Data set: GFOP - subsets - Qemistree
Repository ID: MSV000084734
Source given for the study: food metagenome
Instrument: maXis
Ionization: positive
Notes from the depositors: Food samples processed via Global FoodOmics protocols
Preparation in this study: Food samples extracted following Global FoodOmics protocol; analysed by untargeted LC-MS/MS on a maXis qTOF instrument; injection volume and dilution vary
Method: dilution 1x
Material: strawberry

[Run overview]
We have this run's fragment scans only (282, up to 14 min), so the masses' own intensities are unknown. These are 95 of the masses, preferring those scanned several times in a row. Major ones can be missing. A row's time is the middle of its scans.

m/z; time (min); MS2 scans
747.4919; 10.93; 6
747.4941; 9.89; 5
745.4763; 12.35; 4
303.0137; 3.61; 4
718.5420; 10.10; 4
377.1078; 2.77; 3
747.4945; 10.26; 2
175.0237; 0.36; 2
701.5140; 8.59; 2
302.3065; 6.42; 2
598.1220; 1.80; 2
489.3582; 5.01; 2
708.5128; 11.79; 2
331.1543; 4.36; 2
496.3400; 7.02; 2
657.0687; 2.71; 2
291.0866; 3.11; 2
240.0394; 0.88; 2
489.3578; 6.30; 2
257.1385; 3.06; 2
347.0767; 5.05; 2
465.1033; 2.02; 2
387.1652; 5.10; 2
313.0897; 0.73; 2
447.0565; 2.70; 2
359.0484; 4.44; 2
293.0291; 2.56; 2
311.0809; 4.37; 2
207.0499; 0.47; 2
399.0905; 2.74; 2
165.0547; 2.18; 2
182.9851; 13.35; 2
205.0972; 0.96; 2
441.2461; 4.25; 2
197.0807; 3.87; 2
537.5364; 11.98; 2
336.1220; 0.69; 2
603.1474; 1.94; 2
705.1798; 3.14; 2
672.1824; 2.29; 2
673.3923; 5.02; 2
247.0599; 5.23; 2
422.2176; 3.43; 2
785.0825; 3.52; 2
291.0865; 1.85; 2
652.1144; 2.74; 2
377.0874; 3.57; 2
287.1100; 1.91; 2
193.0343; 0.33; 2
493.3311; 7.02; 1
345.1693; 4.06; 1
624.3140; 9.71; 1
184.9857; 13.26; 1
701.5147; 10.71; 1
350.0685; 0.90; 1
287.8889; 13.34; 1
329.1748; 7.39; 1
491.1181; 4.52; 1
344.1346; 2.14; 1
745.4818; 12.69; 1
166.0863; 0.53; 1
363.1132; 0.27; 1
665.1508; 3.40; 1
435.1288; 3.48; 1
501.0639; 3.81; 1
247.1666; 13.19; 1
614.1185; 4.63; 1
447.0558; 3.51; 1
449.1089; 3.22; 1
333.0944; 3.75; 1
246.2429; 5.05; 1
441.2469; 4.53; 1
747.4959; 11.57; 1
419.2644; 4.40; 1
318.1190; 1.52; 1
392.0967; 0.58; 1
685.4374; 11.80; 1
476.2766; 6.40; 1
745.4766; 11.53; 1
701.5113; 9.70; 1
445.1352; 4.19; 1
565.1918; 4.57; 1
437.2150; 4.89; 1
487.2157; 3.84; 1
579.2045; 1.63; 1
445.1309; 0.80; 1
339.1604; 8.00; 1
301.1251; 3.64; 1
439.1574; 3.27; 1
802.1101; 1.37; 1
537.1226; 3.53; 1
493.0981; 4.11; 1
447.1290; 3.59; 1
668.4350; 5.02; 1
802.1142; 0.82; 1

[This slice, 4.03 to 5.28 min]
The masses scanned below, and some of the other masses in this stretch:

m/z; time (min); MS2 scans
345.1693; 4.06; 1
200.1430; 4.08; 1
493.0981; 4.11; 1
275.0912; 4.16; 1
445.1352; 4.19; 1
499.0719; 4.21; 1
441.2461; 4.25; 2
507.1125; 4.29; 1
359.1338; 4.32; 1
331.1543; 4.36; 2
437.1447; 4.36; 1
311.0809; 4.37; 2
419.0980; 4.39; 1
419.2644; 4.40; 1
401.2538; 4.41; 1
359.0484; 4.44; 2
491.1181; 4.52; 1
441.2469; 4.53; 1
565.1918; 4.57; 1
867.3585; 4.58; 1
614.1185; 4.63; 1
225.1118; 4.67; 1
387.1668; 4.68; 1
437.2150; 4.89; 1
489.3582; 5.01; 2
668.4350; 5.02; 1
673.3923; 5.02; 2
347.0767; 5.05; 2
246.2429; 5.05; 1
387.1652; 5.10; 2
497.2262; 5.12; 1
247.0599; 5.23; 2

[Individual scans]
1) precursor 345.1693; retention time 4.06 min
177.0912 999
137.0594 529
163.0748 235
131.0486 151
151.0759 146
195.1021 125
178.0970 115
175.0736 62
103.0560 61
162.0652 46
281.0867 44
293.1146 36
Likely formula C20H24O5 ([M+H]+, ion C20H25O5+).
Fragment ions: 131.0486 C9H7O+; 137.0594 C8H9O2+; 151.0759 C9H11O2+; 163.0748 C10H11O2+; 177.0912 C11H13O2+; 195.1021 C11H15O3+

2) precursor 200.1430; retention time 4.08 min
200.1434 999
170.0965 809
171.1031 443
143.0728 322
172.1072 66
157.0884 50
Likely formula C14H17N ([M+H]+, ion C14H18N+).
Fragment ions: 143.0728 C10H9N+•; 170.0965 C12H12N+ loss of C2H6; 200.1434 C14H18N+ (precursor)

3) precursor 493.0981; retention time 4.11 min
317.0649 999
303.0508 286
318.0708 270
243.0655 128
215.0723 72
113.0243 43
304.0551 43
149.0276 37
Likely COc1cc(-c2oc3cc(O)cc(O)c3c(=O)c2OC2OC(C(=O)O)C(O)C(O)C2O)ccc1O or a close isomer (C22H20O13, [M+H]+).
Fragment ions: 113.0243 C5H5O3+; 243.0655 C14H11O4+; 303.0508 C15H11O7+; 317.0649 C16H13O7+

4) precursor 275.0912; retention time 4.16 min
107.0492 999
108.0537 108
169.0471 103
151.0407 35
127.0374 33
Tentative composition C15H15O5+. Another ion of the same compound would help confirm this.
Fragment ions: 107.0492 C7H7O+

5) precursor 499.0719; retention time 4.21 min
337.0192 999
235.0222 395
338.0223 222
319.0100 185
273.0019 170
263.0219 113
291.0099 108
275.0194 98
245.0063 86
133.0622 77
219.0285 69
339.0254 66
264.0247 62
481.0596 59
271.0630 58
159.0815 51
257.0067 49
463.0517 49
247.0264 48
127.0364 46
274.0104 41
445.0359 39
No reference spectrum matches. Tentative formulas, best first: C14H20N4O14P+ 0.12. Mass differences fit C6H10O5 to 337.0192, C6H12O6 to 319.0100.

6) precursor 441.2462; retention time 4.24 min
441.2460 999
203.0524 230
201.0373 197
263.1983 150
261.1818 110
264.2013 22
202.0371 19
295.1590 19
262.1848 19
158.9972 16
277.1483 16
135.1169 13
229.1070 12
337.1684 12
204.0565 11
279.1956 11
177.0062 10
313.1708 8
Likely formula C21H38O8 ([M+Na]+, ion C21H38NaO8+).
Fragment ions: 135.1169 C10H15+; 201.0373 C6H10NaO6+; 203.0524 C6H12NaO6+; 229.1070 C11H17O5+; 261.1818 C15H26NaO2+; 263.1983 C15H28NaO2+; 279.1956 C17H27O3+; 441.2460 C21H38NaO8+ (precursor)

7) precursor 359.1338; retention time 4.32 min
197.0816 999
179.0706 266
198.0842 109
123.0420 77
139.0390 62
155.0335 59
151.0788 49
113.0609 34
Likely formula C16H22O9 ([M+H]+, ion C16H23O9+).
Fragment ions: 139.0390 C7H7O3+; 155.0335 C7H7O4+; 179.0706 C10H11O3+; 197.0816 C10H13O4+

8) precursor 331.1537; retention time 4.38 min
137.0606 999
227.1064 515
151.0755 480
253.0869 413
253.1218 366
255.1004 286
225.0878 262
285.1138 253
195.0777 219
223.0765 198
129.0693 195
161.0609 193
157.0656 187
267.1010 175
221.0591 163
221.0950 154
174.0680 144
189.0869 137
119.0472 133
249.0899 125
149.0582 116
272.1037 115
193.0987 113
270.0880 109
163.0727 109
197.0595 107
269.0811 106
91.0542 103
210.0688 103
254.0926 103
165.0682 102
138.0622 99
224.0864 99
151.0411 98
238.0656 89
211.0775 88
Likely formula C19H22O5 ([M+H]+, ion C19H23O5+).
Fragment ions: 91.0542 C7H7+; 129.0693 C10H9+; 137.0606 C8H9O2+; 151.0755 C9H11O2+; 157.0656 C11H9O+; 174.0680 C11H10O2+•; 197.0595 C13H9O2+; 227.1064 C15H15O2+; 253.0869 C16H13O3+; 253.1218 C17H17O2+ loss of C2H6O3; 267.1010 C17H15O3+; 269.0811 C16H13O4+; 270.0880 C16H14O4+•; 272.1037 C16H16O4+•

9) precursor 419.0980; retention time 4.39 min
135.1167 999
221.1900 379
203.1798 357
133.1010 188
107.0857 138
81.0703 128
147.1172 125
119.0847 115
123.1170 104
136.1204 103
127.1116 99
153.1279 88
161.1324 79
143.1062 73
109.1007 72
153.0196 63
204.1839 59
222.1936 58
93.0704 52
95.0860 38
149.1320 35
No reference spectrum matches. No confident formula. By mass alone: 161.1324 C12H17+, 153.1279 C10H17O+, 147.1172 C11H15+, 135.1167 C10H15+, 133.1010 C10H13+, 127.1116 C8H15O+, 123.1170 C9H15+, 109.1007 C8H13+, 107.0857 C8H11+, 93.0704 C7H9+, 81.0703 C6H9+.

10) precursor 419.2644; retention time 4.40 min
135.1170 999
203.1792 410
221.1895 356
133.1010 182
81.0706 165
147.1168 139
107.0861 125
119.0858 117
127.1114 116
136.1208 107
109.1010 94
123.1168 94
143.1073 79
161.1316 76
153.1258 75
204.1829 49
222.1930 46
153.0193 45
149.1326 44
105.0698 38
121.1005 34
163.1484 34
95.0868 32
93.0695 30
Likely formula C21H38O8 ([M+H]+, ion C21H39O8+).
Fragment ions: 81.0706 C6H9+; 107.0861 C8H11+; 109.1010 C8H13+; 119.0858 C9H11+; 123.1168 C9H15+; 127.1114 C8H15O+; 133.1010 C10H13+; 135.1170 C10H15+; 143.1073 C8H15O2+; 147.1168 C11H15+; 149.1326 C11H17+; 153.0193 C7H5O4+; 203.1792 C15H23+; 221.1895 C15H25O+

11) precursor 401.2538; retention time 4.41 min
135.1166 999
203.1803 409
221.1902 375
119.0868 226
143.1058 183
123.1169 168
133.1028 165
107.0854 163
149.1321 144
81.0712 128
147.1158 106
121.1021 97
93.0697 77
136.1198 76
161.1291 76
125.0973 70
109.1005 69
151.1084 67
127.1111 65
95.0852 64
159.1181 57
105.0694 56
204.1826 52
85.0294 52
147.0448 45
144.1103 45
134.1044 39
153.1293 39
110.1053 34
Elutes with scan 10, and the two masses fit one molecule, C21H38O8, as [M+H]+ there and [M+H-H2O]+ here. That would make the ion C21H37O7+.
Fragment ions: 85.0294 C4H5O2+; 93.0697 C7H9+; 95.0852 C7H11+; 105.0694 C8H9+; 107.0854 C8H11+; 109.1005 C8H13+; 121.1021 C9H13+; 123.1169 C9H15+; 127.1111 C8H15O+; 135.1166 C10H15+; 143.1058 C8H15O2+; 147.0448 C9H7O2+; 149.1321 C11H17+; 203.1803 C15H23+; 221.1902 C15H25O+

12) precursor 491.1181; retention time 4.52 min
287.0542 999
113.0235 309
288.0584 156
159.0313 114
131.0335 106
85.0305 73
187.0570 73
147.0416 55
[M+H]+ of C23H22O12; a weak lead is kaempferol-O-acetylhexoside, CC(=O)OCC1OC(Oc2c(-c3ccc(O)cc3)oc3cc(O)cc(O)c3c2=O)C(O)C(O)C1O or something close to it.
Fragment ions: 113.0235 C5H5O3+; 131.0335 C5H7O4+; 287.0542 C15H11O6+

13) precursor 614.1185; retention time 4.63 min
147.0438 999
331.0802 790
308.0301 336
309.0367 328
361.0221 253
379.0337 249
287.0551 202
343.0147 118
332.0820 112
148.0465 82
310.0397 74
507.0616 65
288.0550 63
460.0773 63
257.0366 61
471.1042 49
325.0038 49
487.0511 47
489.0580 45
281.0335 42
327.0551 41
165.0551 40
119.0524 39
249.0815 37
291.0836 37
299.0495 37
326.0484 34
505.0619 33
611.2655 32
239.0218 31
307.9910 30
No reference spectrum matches. Tentative formulas, best first: C25H28NO15S+ 0.21.

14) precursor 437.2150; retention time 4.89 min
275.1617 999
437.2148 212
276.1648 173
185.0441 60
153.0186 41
Likely formula C21H34O8 ([M+Na]+, ion C21H34NaO8+).
Fragment ions: 153.0186 C7H5O4+; 185.0441 C8H9O5+; 275.1617 C15H24NaO3+; 437.2148 C21H34NaO8+ (precursor)

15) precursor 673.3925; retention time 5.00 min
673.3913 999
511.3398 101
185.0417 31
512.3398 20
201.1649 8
Likely formula C36H58O10 ([M+Na]+, ion C36H58NaO10+).
Fragment ions: 185.0417 C6H10NaO5+; 201.1649 C15H21+; 511.3398 C30H48NaO5+; 673.3913 C36H58NaO10+ (precursor)
Candidates for C36H58O10 [M+Na]+, with the chance of each: Pedunculoside, CC1CCC2(C(=O)OC3OC(CO)C(O)C(O)C3O)CCC3(C)C(=CCC4C5(C)CCC(O)C(C)(CO)C5CCC43C)C2C1(C)O, p=0.07; CC1C(CO)CCC2(C(=O)OC3OC(CO)C(O)C(O)C3O)CCC3(C)C(=CCC4C5(C)CC(O)C(O)C(C)(C)C5CCC43C)C12, p=0.04; Rosamultin, CC1CCC2(C(=O)OC3OC(CO)C(O)C(O)C3O)CCC3(C)C(=CCC4C5(C)CC(O)C(O)C(C)(C)C5CCC43C)C2C1(C)O, p=0.03; none of these, p=0.86

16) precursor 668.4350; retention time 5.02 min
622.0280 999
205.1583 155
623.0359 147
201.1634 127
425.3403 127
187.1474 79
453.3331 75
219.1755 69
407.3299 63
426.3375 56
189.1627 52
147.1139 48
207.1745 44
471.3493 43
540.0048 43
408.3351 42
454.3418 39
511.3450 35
Comes out with scan 15, and together they fit one molecule, C36H58O10, as [M+Na]+ there and [M+NH4]+ here. That would make the ion C36H62NO10+.

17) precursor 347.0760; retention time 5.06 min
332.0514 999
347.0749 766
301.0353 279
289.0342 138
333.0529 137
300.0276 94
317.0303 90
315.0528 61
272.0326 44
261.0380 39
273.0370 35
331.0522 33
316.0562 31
The ion is C17H15O8+. Possibly formed in the source.

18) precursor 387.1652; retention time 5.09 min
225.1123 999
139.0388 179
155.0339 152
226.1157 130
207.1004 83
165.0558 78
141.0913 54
Likely formula C18H26O9 ([M+H]+, ion C18H27O9+).
Fragment ions: 139.0388 C7H7O3+; 141.0913 C8H13O2+; 155.0339 C7H7O4+; 225.1123 C12H17O4+

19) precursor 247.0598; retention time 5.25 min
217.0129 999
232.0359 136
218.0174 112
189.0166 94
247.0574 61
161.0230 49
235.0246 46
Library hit: Isopimpinellin; C13H10O5; [M+H]+; COc1c2ccoc2c(OC)c2oc(=O)ccc12.
Fragment ions: 161.0230 C9H5O3+ loss of C4H6O2; 232.0359 C12H8O5+•; 247.0574 C13H11O5+ (precursor)

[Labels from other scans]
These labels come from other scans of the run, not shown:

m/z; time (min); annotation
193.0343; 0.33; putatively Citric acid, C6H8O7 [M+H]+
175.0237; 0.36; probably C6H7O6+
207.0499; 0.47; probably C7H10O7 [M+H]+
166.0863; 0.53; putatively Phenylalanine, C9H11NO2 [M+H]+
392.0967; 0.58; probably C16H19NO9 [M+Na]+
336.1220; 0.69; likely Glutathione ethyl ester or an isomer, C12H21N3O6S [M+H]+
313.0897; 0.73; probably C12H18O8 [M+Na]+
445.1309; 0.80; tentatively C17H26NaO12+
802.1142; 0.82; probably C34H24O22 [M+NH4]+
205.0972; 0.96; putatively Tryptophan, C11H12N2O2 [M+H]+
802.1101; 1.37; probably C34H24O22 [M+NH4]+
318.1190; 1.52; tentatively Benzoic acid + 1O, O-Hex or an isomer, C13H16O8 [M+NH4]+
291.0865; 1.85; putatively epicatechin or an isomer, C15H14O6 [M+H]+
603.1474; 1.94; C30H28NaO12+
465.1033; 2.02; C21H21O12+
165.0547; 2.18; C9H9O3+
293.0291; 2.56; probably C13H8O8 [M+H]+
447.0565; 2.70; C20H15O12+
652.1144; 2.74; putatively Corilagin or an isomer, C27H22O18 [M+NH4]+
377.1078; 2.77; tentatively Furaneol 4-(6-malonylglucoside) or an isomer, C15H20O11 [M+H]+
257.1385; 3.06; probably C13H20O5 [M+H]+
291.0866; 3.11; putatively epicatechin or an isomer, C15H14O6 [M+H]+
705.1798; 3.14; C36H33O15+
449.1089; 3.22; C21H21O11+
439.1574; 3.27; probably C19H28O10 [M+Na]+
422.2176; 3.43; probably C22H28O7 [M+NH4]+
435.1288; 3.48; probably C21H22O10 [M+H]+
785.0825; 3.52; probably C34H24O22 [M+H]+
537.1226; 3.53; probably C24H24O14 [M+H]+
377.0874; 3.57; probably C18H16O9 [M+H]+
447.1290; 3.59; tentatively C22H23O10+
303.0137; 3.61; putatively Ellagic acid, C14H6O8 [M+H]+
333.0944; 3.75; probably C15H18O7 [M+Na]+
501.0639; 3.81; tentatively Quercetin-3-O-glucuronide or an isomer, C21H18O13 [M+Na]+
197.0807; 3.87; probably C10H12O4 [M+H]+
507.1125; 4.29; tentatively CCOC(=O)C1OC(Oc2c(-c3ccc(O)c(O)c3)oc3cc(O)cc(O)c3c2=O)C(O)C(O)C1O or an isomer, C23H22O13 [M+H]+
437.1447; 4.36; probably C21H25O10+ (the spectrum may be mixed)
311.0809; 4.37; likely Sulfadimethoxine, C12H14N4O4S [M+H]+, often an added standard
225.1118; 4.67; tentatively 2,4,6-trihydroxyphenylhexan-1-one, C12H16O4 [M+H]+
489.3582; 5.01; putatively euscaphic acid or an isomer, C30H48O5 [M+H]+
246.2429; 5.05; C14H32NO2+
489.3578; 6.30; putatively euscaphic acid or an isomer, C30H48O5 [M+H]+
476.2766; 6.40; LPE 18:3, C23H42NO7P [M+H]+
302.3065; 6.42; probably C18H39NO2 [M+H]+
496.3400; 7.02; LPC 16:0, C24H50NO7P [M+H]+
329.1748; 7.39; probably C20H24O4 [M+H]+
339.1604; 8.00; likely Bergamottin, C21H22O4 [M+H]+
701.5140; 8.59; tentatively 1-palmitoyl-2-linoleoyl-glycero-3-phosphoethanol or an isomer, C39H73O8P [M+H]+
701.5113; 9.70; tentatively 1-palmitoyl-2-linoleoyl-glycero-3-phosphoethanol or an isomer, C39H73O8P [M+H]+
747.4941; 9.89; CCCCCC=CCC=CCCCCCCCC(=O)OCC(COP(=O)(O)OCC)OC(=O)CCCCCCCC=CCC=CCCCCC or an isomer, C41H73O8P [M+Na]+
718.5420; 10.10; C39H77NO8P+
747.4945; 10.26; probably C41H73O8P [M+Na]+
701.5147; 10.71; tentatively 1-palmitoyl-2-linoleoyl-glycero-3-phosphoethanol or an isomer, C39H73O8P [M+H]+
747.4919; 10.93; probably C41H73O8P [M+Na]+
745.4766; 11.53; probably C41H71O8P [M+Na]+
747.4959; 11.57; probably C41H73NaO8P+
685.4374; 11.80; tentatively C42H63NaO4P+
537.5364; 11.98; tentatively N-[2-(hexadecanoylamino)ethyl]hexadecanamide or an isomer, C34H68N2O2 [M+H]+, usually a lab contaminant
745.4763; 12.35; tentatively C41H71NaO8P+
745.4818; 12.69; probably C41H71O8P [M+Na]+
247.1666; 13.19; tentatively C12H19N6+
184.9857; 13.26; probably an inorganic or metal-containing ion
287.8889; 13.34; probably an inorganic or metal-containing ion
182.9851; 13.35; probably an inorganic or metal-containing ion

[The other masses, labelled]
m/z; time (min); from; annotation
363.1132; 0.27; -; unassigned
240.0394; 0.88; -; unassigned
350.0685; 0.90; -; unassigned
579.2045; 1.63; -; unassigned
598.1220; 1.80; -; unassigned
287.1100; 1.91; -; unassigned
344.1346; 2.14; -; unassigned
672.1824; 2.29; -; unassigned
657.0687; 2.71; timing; probably [M+Na]+ of the molecule that gives 652.1144 (putatively Corilagin or an isomer)
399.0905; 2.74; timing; probably [M+Na]+ of the molecule that gives 377.1078 (tentatively Furaneol 4-(6-malonylglucoside) or an isomer)
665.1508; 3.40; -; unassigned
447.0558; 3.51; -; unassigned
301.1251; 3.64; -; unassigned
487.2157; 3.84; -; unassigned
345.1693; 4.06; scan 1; probably C20H24O5 [M+H]+
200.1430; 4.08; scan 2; probably C14H17N [M+H]+
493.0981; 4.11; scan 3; likely COc1cc(-c2oc3cc(O)cc(O)c3c(=O)c2OC2OC(C(=O)O)C(O)C(O)C2O)ccc1O or an isomer, C22H20O13 [M+H]+
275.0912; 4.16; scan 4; tentatively C15H15O5+
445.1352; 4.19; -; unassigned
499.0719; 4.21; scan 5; unassigned
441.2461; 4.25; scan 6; probably C21H38O8 [M+Na]+
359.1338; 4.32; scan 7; probably C16H22O9 [M+H]+
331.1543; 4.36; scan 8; probably C19H22O5 [M+H]+
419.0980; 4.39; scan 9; unassigned
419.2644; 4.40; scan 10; probably C21H38O8 [M+H]+
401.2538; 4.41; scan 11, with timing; probably [M+H-H2O]+ of the molecule that gives 419.2644 (C21H38O8)
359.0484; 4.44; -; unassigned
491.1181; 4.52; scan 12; tentatively kaempferol-O-acetylhexoside or an isomer, C23H22O12 [M+H]+
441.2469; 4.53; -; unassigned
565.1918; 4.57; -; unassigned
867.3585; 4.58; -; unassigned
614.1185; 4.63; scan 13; unassigned
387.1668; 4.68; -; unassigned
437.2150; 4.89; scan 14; probably C21H34O8 [M+Na]+
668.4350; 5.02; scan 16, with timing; probably [M+NH4]+ of the molecule that gives 673.3923 (C36H58O10)
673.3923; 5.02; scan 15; probably C36H58O10 [M+Na]+
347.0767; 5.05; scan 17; probably C17H15O8+
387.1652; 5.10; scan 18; probably C18H26O9 [M+H]+
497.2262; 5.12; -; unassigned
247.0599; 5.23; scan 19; putatively Isopimpinellin, C13H10O5 [M+H]+
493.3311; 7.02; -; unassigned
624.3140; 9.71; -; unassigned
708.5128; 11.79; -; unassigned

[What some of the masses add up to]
- At 2.74 min, 2 masses probably come from one molecule, putatively Corilagin or an isomer (C27H22O18): 652.1144 [M+NH4]+ and 657.0687 [M+Na]+.
- At 2.77 min, 2 masses probably come from one molecule, tentatively Furaneol 4-(6-malonylglucoside) or an isomer (C15H20O11): 377.1078 [M+H]+ and 399.0905 [M+Na]+.
- At 4.40 min, 2 masses probably come from one molecule, C21H38O8: 419.2644 [M+H]+ and 401.2538 [M+H-H2O]+.
- At 5.02 min, 2 masses probably come from one molecule, C36H58O10: 673.3923 [M+Na]+ and 668.4350 [M+NH4]+.